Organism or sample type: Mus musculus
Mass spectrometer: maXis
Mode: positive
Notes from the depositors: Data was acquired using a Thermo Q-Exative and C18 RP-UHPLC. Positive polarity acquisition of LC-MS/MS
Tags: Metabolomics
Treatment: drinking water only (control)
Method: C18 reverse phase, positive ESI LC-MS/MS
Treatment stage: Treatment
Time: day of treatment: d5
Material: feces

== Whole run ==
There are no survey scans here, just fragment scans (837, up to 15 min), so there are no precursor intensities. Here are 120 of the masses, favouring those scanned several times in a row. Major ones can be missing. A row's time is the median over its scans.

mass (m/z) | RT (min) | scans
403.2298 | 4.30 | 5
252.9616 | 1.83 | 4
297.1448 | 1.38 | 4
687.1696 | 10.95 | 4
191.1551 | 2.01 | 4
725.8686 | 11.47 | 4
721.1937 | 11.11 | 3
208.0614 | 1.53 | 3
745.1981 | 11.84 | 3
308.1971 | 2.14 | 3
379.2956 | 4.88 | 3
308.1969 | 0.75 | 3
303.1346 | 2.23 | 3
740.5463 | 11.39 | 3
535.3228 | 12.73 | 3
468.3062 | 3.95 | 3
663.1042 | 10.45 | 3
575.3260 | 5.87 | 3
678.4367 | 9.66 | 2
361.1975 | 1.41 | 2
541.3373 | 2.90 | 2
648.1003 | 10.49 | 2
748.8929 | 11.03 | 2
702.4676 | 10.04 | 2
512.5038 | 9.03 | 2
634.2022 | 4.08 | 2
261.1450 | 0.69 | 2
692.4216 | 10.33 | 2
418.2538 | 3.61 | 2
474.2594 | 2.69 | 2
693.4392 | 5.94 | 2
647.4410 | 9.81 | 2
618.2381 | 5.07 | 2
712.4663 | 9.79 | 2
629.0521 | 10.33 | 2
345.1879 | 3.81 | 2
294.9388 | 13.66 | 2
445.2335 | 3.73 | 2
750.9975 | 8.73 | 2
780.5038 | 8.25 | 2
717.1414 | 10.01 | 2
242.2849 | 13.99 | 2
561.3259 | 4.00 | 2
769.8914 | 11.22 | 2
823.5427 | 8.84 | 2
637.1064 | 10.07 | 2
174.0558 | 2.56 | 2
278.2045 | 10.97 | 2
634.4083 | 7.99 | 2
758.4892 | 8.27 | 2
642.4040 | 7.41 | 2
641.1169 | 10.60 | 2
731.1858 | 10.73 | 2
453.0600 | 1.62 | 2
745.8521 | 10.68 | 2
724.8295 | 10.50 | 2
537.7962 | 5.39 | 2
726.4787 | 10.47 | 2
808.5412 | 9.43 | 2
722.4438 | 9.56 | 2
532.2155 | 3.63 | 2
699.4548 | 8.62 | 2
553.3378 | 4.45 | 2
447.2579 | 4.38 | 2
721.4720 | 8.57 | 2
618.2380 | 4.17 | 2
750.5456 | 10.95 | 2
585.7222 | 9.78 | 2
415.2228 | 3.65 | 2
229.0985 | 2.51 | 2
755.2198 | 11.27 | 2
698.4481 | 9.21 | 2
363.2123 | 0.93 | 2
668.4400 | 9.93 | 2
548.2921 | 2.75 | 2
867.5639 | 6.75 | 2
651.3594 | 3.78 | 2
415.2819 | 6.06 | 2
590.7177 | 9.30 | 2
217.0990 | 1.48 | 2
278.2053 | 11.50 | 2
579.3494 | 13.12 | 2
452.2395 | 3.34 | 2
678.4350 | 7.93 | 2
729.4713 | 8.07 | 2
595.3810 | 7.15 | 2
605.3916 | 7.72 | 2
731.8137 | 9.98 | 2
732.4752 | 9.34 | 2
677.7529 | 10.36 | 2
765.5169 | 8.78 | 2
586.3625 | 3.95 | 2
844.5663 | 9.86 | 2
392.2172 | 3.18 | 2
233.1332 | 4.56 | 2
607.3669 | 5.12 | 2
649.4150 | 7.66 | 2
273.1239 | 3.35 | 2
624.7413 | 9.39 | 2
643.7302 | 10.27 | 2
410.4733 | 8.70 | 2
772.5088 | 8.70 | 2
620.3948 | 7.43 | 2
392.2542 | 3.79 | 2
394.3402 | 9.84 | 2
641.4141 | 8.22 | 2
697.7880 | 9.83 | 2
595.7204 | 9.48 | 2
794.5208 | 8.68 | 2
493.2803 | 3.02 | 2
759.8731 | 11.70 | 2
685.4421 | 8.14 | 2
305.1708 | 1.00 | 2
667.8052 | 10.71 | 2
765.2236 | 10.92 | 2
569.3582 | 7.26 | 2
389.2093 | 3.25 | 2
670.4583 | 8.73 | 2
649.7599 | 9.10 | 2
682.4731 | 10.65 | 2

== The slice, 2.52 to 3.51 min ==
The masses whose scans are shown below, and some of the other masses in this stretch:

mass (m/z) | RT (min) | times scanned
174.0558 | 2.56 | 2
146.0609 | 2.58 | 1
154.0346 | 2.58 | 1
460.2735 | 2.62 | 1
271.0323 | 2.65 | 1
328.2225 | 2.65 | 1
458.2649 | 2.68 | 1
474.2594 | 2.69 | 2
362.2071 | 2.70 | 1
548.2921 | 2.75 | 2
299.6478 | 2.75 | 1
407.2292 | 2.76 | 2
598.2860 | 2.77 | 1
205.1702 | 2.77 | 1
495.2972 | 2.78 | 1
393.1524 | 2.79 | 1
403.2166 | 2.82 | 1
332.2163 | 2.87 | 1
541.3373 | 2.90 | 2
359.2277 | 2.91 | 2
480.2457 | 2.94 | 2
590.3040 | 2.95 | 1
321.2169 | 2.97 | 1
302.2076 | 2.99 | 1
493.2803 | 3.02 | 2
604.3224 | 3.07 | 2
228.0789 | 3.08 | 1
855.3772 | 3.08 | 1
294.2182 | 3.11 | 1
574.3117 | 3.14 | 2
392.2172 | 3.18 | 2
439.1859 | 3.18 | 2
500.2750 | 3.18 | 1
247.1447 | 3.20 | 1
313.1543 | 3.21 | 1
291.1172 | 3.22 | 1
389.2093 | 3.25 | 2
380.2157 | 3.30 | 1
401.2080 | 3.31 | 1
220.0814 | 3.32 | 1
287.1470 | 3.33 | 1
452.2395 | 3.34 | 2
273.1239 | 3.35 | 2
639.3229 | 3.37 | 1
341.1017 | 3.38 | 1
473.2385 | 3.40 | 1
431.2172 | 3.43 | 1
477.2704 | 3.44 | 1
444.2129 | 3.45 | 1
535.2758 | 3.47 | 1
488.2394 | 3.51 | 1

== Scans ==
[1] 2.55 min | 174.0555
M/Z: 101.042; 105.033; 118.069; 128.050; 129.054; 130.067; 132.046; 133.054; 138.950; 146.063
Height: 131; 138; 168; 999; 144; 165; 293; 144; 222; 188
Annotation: C10H8NO2+; most likely C10H7NO2 as [M+H]+. No structure assigned. Some main peaks are unassigned, so the spectrum may be mixed.

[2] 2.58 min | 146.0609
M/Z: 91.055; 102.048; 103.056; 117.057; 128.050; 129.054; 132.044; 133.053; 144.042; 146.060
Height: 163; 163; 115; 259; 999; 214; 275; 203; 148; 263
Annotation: Ion formula probably C9H8NO+. (p = 0.86).
Fragment ions: 91.055 = C7H7+ loss of C2HNO; 117.057 = C8H7N+•; 128.050 = C9H6N+ loss of H2O; 132.044 = C8H6NO+ loss of CH2; 133.053 = C8H7NO+•; 146.060 = C9H8NO+ precursor

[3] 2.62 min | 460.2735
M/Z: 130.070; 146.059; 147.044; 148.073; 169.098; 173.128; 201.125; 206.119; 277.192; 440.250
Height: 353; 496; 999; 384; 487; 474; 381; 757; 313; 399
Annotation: No confident match or formula.

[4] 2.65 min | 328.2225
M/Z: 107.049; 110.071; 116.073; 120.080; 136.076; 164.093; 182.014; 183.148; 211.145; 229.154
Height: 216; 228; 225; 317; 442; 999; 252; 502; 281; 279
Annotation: Ion formula probably C16H30N3O4+. This scan alone may not settle the call.

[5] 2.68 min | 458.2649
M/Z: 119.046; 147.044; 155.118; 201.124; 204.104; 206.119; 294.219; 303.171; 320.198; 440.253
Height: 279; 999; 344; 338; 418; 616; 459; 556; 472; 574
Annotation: Losses from the precursor: H2O to 440.253.

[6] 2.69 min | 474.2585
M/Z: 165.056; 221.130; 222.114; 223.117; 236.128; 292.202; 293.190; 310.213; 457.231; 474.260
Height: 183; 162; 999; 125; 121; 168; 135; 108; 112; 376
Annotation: C25H36N3O6+; most likely C25H35N3O6 as [M+H]+. No structure assigned. (p = 0.94). Likely class: Phenols.
Possible structures for C25H35N3O6 [M+H]+ (probability): Di-dihydrocaffeoyl spermidine, O=C(CCc1ccc(O)c(O)c1)NCCCCNCCCNC(=O)CCc1ccc(O)c(O)c1 (25%); NCCCCN(CCCNC(=O)CCc1ccc(O)c(O)c1)C(=O)CCc1ccc(O)c(O)c1 (20%); NCCCN(CCCCNC(=O)CCc1ccc(O)c(O)c1)C(=O)CCc1ccc(O)c(O)c1 (17%); none of these (38%)
Fragment ions: 221.130 = C12H17N2O2+; 222.114 = C12H16NO3+; 236.128 = C13H18NO3+; 292.202 = C16H26N3O2+; 293.190 = C21H25O+; 310.213 = C16H28N3O3+; 474.260 = C25H36N3O6+ precursor

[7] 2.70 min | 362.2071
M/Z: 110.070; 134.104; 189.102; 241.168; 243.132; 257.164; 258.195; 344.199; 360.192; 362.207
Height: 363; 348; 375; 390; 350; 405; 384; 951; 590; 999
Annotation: Ion formula probably C19H28N3O4+. (p = 0.59).
Fragment ions: 189.102 = C11H13N2O+; 257.164 = C16H21N2O+; 258.195 = C16H24N3+; 344.199 = C19H26N3O3+ loss of H2O; 362.207 = C19H28N3O4+ precursor

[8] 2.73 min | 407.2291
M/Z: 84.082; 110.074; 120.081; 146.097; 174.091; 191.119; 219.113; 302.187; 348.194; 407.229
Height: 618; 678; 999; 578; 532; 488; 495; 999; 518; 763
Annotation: Ion formula probably C20H31N4O5+. (p = 0.80).
Fragment ions: 120.081 = C8H10N+; 146.097 = C10H12N+; 174.091 = C11H12NO+; 191.119 = C11H15N2O+; 219.113 = C12H15N2O2+; 302.187 = C17H24N3O2+; 407.229 = C20H31N4O5+ precursor

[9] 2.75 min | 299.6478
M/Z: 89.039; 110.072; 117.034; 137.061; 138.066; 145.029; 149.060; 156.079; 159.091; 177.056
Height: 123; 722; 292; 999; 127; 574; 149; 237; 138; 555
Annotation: Small ions: 89.039 C7H5+.

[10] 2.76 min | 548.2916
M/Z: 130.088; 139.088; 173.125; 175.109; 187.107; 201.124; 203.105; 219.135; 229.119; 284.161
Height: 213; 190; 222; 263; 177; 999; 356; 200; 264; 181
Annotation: C23H42N5O10+; most likely C23H41N5O10 as [M+H]+. No structure assigned. (p = 0.92). Likely class: Carboxylic acids and derivatives. This scan alone may not settle the call.
Fragment ions: 175.109 = C7H15N2O3+; 187.107 = C8H15N2O3+; 201.124 = C9H17N2O3+; 203.105 = C11H13N3O+•; 219.135 = C9H19N2O4+; 229.119 = C10H17N2O4+; 284.161 = C13H22N3O4+

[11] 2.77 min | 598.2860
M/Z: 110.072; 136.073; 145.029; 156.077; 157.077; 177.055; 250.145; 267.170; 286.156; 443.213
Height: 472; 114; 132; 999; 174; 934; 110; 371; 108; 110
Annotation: Small ions: 157.077 C10H9N2+.

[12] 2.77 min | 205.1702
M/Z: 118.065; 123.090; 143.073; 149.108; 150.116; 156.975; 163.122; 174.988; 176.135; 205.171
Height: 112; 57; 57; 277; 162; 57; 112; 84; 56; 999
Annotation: C13H21N2+; most likely C13H20N2 as [M+H]+. No structure assigned.

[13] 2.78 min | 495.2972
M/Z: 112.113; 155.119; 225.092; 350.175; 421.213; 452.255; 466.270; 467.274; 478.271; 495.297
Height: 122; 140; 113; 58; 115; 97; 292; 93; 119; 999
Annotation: C28H39N4O4+; most likely C28H38N4O4 as [M+H]+. No structure assigned. (p = 0.96). Likely class: Macrolactams.
Possible structures for C28H38N4O4 [M+H]+ (probability): O=C1CC2NCCCNCCCCN(CCCN1)C(=O)CCc1ccc(O)c(c1)Oc1ccc2cc1 (in silico) (18%); none of these (82%)
Fragment ions: 112.113 = C7H14N+; 155.119 = C8H15N2O+; 225.092 = C15H13O2+; 350.175 = C22H24NO3+; 421.213 = C25H29N2O4+ loss of C3H10N2; 452.255 = C26H34N3O4+ loss of C2H5N; 466.270 = C27H36N3O4+ loss of CH3N; 478.271 = C28H36N3O4+ loss of NH3; 495.297 = C28H39N4O4+ precursor

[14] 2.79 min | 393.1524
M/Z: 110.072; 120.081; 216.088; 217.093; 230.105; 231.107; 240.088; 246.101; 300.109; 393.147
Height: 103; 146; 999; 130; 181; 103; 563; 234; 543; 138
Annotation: Tentatively COC(=O)NC(C(=O)OC)C(O)Cc1c(C)nc2n(C)c3nc[nH]c3c(=O)n12 (C16H20N6O6, [M+H]+). (p = 0.50).
Possible structures for C16H20N6O6 [M+H]+ (probability): COC(=O)NC(C(=O)OC)C(O)Cc1c(C)nc2n(C)c3nc[nH]c3c(=O)n12 (50%); none of these (50%)
Fragment ions: 110.072 = C5H8N3+; 120.081 = C8H10N+; 230.105 = C11H12N5O+; 246.101 = C13H14N2O3+•; 300.109 = C14H14N5O3+ loss of C2H7NO3

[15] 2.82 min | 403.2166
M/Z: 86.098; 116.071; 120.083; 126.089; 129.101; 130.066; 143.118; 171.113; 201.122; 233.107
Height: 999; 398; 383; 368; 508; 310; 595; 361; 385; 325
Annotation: Small ions: 130.066 C9H8N+, 116.071 C5H10NO2+. Possible markers: 130.066 (indole methylene).

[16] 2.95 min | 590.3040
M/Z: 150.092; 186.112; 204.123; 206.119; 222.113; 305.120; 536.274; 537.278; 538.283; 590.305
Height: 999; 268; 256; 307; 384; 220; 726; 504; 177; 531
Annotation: Losses from the precursor: 3 H2O to 536.274. Small ions: 150.092 C9H12NO+.

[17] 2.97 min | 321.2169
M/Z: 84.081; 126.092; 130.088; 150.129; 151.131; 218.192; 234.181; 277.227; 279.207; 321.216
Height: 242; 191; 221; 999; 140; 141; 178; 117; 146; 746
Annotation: C18H29N2O3+; most likely C18H28N2O3 as [M+H]+. No structure assigned. (p = 0.78).
Fragment ions: 84.081 = C5H10N+; 126.092 = C7H12NO+; 150.129 = C10H16N+; 277.227 = C17H29N2O+ loss of CO2; 279.207 = C16H27N2O2+ loss of C2H2O; 321.216 = C18H29N2O3+ precursor

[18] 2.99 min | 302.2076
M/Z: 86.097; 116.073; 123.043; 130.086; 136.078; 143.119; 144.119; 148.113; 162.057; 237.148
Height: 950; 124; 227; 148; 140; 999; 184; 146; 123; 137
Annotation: Ion formula probably C14H28N3O4+. This scan alone may not settle the call. (p = 0.79).
Possible structures for C14H27N3O4 [M+H]+ (probability): Gly-Leu-Ile, CCC(C)C(NC(=O)C(CC(C)C)NC(=O)CN)C(=O)O (11%); Gly-Ile-Ile, CCC(C)C(NC(=O)C(NC(=O)CN)C(C)CC)C(=O)O (10%); Val-Ala-Ile, CCC(C)C(NC(=O)C(C)NC(=O)C(N)C(C)C)C(=O)O (9%); Gly-Ile-Leu, CCC(C)C(NC(=O)CN)C(=O)NC(CC(C)C)C(=O)O (6%); Ala-Val-Ile, CCC(C)C(NC(=O)C(NC(=O)C(C)N)C(C)C)C(=O)O (4%); none of these (60%)
Fragment ions: 86.097 = C5H12N+; 123.043 = C7H7O2+; 130.086 = C6H12NO2+; 143.119 = C7H15N2O+; 148.113 = C10H14N+

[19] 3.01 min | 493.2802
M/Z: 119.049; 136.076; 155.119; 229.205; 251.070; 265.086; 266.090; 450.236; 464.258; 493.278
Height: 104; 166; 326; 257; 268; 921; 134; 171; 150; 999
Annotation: Small ions: 136.076 C8H10NO+. Possible markers: 136.076 (tyrosine immonium).

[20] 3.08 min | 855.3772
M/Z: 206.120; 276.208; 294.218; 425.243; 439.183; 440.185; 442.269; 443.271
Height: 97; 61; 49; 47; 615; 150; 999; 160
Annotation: C44H56N4NaO12+; most likely C22H28N2O6 as [2M+Na]+. No structure assigned. This ion alone may not settle the call. (p = 0.74).
Fragment ions: 276.208 = C16H26N3O+

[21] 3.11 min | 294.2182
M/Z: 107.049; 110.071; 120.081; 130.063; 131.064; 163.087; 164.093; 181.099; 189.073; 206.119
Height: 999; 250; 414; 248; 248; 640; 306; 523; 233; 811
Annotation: Small ions: 120.081 C8H10N+, 110.071 C5H8N3+. Possible markers: 120.081 (phenylalanine immonium), 110.071 (histidine immonium). Tentative formulas, best first: C16H28N3O2+, score 0.15.

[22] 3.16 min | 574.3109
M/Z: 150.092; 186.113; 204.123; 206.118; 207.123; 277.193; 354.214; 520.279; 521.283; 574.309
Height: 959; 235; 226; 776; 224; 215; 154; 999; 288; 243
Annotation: Losses from the precursor: 3 H2O to 520.279. Small ions: 150.092 C9H12NO+.

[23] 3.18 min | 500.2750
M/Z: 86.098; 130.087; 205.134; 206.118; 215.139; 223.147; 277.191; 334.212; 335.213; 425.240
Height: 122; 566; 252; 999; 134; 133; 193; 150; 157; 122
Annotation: C27H38N3O6+; most likely C27H37N3O6 as [M+H]+. No structure assigned. (p = 0.75).
Possible structures for C27H37N3O6 [M+H]+ (probability): O=C(CO)NCCCCN(CCCNC(=O)CCc1ccc(O)cc1)C(=O)CCc1ccc(O)cc1 (in silico) (13%); none of these (87%)
Fragment ions: 130.087 = C6H12NO2+; 205.134 = C12H17N2O+; 206.118 = C12H16NO2+; 215.139 = C10H19N2O3+; 277.191 = C16H25N2O2+; 334.212 = C18H28N3O3+; 335.213 = C22H27N2O+

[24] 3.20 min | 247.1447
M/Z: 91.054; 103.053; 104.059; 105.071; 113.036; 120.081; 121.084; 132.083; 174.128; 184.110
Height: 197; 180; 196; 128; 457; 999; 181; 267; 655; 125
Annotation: Ion formula probably C14H19N2O2+. (p = 0.57).
Fragment ions: 91.054 = C7H7+; 113.036 = C4H5N2O2+; 120.081 = C8H10N+; 174.128 = C12H16N+ loss of C2H3NO2

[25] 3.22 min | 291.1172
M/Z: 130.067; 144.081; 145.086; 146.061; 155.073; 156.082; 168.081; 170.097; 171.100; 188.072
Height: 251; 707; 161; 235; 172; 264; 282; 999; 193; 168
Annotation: C15H19N2O2S+; most likely C15H18N2O2S as [M+H]+. No structure assigned. (p = 0.85).
Possible structures for C15H18N2O2S [M+H]+ (probability): CSCCC1NC(C(=O)O)Cc2c1[nH]c1ccccc21 (in silico) (18%); none of these (82%)
Fragment ions: 144.081 = C10H10N+; 146.061 = C9H8NO+; 155.073 = C11H9N+•; 156.082 = C11H10N+; 168.081 = C12H10N+; 170.097 = C12H12N+; 188.072 = C11H10NO2+

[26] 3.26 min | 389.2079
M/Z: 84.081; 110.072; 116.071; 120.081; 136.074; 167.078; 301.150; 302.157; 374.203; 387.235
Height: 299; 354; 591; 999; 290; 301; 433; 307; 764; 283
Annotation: Small ions: 120.081 C8H10N+, 116.071 C5H10NO2+, 84.081 C5H10N+. Possible markers: 120.081 (phenylalanine immonium), 84.081 (lysine or pipecolate immonium).

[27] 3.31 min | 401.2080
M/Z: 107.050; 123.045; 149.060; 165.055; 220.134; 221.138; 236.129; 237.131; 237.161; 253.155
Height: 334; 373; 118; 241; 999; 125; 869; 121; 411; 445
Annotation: C22H29N2O5+; most likely C22H28N2O5 as [M+H]+. No structure assigned. (p = 0.98). Likely class: Phenols.
Possible structures for C22H28N2O5 [M+H]+ (probability): O=C(CCc1ccc(O)cc1)NCCCCNC(=O)CCc1ccc(O)c(O)c1 (in silico) (22%); none of these (78%)
Fragment ions: 107.050 = C7H7O+; 123.045 = C7H7O2+; 149.060 = C9H9O2+; 165.055 = C9H9O3+; 220.134 = C13H18NO2+; 236.129 = C13H18NO3+; 237.161 = C13H21N2O2+; 253.155 = C13H21N2O3+

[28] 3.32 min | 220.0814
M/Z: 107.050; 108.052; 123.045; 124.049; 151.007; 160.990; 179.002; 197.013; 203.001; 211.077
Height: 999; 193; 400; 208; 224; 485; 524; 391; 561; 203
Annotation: No confident match or formula.

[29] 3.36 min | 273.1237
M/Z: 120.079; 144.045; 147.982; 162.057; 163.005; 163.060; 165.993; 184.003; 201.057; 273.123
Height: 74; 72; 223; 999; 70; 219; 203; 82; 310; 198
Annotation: C15H17N2O3+; most likely C15H16N2O3 as [M+H]+. No structure assigned. Some main peaks are unassigned, so the spectrum may be mixed.

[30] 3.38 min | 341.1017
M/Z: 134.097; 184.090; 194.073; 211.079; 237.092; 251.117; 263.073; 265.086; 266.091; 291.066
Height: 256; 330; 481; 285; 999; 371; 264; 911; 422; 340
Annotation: Small ions: 134.097 C9H12N+.

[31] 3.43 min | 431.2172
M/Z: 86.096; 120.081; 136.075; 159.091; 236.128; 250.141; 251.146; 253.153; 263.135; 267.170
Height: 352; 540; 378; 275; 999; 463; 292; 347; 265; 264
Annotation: Ion formula probably C23H31N2O6+. (p = 0.59).
Fragment ions: 86.096 = C5H12N+; 120.081 = C8H10N+; 136.075 = C8H10NO+; 159.091 = C10H11N2+; 236.128 = C13H18NO3+; 267.170 = C14H23N2O3+

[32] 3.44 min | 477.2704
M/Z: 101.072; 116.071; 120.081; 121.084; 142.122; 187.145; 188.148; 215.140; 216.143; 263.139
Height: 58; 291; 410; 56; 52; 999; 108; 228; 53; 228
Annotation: C24H37N4O6+; most likely C24H36N4O6 as [M+H]+. No structure assigned. (p = 0.97). Likely class: Polypeptides.
Possible structures for C24H36N4O6 [M+H]+ (probability): CCC(C)C(NC(=O)C(N)C(C)O)C(=O)NC(Cc1ccccc1)C(=O)N1CCCC1C(=O)O (in silico) (13%); CC(C)CC(NC(=O)C(N)C(C)O)C(=O)NC(Cc1ccccc1)C(=O)N1CCCC1C(=O)O (in silico) (8%); none of these (79%)
Fragment ions: 116.071 = C5H10NO2+; 120.081 = C8H10N+; 142.122 = C8H16NO+; 187.145 = C9H19N2O2+; 215.140 = C10H19N2O3+; 263.139 = C14H19N2O3+

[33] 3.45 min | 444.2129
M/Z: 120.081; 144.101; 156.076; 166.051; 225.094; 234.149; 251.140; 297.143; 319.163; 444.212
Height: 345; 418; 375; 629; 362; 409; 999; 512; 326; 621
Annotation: C23H30N3O6+; most likely C23H29N3O6 as [M+H]+. No structure assigned. (p = 0.85). Likely class: Carboxylic acids and derivatives. This scan alone may not settle the call.
Fragment ions: 120.081 = C8H10N+; 166.051 = C8H8NO3+; 234.149 = C14H20NO2+; 251.140 = C13H19N2O3+; 444.212 = C23H30N3O6+ precursor

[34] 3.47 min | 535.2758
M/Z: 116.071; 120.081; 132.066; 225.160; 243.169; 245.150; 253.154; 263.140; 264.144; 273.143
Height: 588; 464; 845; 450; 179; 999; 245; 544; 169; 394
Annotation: C26H39N4O8+; most likely C26H38N4O8 as [M+H]+. No structure assigned. (p = 0.90). Likely class: Polypeptides.
Fragment ions: 116.071 = C5H10NO2+; 120.081 = C8H10N+; 132.066 = C5H10NO3+; 225.160 = C12H21N2O2+; 243.169 = C12H23N2O3+; 245.150 = C11H21N2O4+; 253.154 = C13H21N2O3+; 263.140 = C14H19N2O3+

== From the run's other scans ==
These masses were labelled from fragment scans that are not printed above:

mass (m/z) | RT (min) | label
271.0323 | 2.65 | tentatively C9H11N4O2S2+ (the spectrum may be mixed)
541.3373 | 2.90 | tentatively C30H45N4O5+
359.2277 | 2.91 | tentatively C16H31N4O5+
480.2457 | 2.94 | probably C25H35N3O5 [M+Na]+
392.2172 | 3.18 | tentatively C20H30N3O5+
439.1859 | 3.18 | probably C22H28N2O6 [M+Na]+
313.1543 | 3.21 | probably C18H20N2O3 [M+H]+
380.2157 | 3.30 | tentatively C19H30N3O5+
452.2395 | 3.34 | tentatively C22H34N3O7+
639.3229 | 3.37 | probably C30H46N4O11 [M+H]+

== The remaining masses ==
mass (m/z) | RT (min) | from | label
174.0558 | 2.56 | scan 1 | probably C10H7NO2 [M+H]+ (the spectrum may be mixed)
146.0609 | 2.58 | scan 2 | tentatively C9H8NO+
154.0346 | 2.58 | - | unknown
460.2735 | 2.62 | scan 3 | unknown
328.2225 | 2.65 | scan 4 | tentatively C16H30N3O4+
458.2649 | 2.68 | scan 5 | unknown
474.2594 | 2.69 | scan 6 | probably C25H35N3O6 [M+H]+
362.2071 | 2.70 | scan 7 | tentatively C19H28N3O4+
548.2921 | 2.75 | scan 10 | probably C23H41N5O10 [M+H]+
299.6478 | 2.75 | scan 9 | unknown
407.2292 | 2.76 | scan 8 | tentatively C20H31N4O5+
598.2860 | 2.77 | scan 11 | unknown
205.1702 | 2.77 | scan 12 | probably C13H20N2 [M+H]+
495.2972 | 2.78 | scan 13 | probably C28H38N4O4 [M+H]+
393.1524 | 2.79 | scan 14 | tentatively COC(=O)NC(C(=O)OC)C(O)Cc1c(C)nc2n(C)c3nc[nH]c3c(=O)n12, C16H20N6O6 [M+H]+
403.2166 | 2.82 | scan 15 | unknown
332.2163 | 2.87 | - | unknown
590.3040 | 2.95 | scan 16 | unknown
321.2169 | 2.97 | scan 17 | probably C18H28N2O3 [M+H]+
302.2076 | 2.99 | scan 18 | tentatively C14H28N3O4+
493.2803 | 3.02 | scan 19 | unknown
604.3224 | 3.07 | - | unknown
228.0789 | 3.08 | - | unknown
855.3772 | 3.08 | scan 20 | probably C22H28N2O6 [2M+Na]+
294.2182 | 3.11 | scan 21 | unknown
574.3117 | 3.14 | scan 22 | unknown
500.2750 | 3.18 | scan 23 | probably C27H37N3O6 [M+H]+
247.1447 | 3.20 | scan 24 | tentatively C14H19N2O2+
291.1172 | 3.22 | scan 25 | probably C15H18N2O2S [M+H]+
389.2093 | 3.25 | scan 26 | unknown
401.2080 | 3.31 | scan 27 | probably C22H28N2O5 [M+H]+
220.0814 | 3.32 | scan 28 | unknown
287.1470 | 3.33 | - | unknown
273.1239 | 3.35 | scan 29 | probably C15H16N2O3 [M+H]+ (the spectrum may be mixed)
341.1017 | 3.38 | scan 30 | unknown
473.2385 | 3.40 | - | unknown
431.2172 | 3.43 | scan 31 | tentatively C23H31N2O6+
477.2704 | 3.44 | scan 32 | probably C24H36N4O6 [M+H]+
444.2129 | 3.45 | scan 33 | probably C23H29N3O6 [M+H]+
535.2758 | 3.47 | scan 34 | probably C26H38N4O8 [M+H]+
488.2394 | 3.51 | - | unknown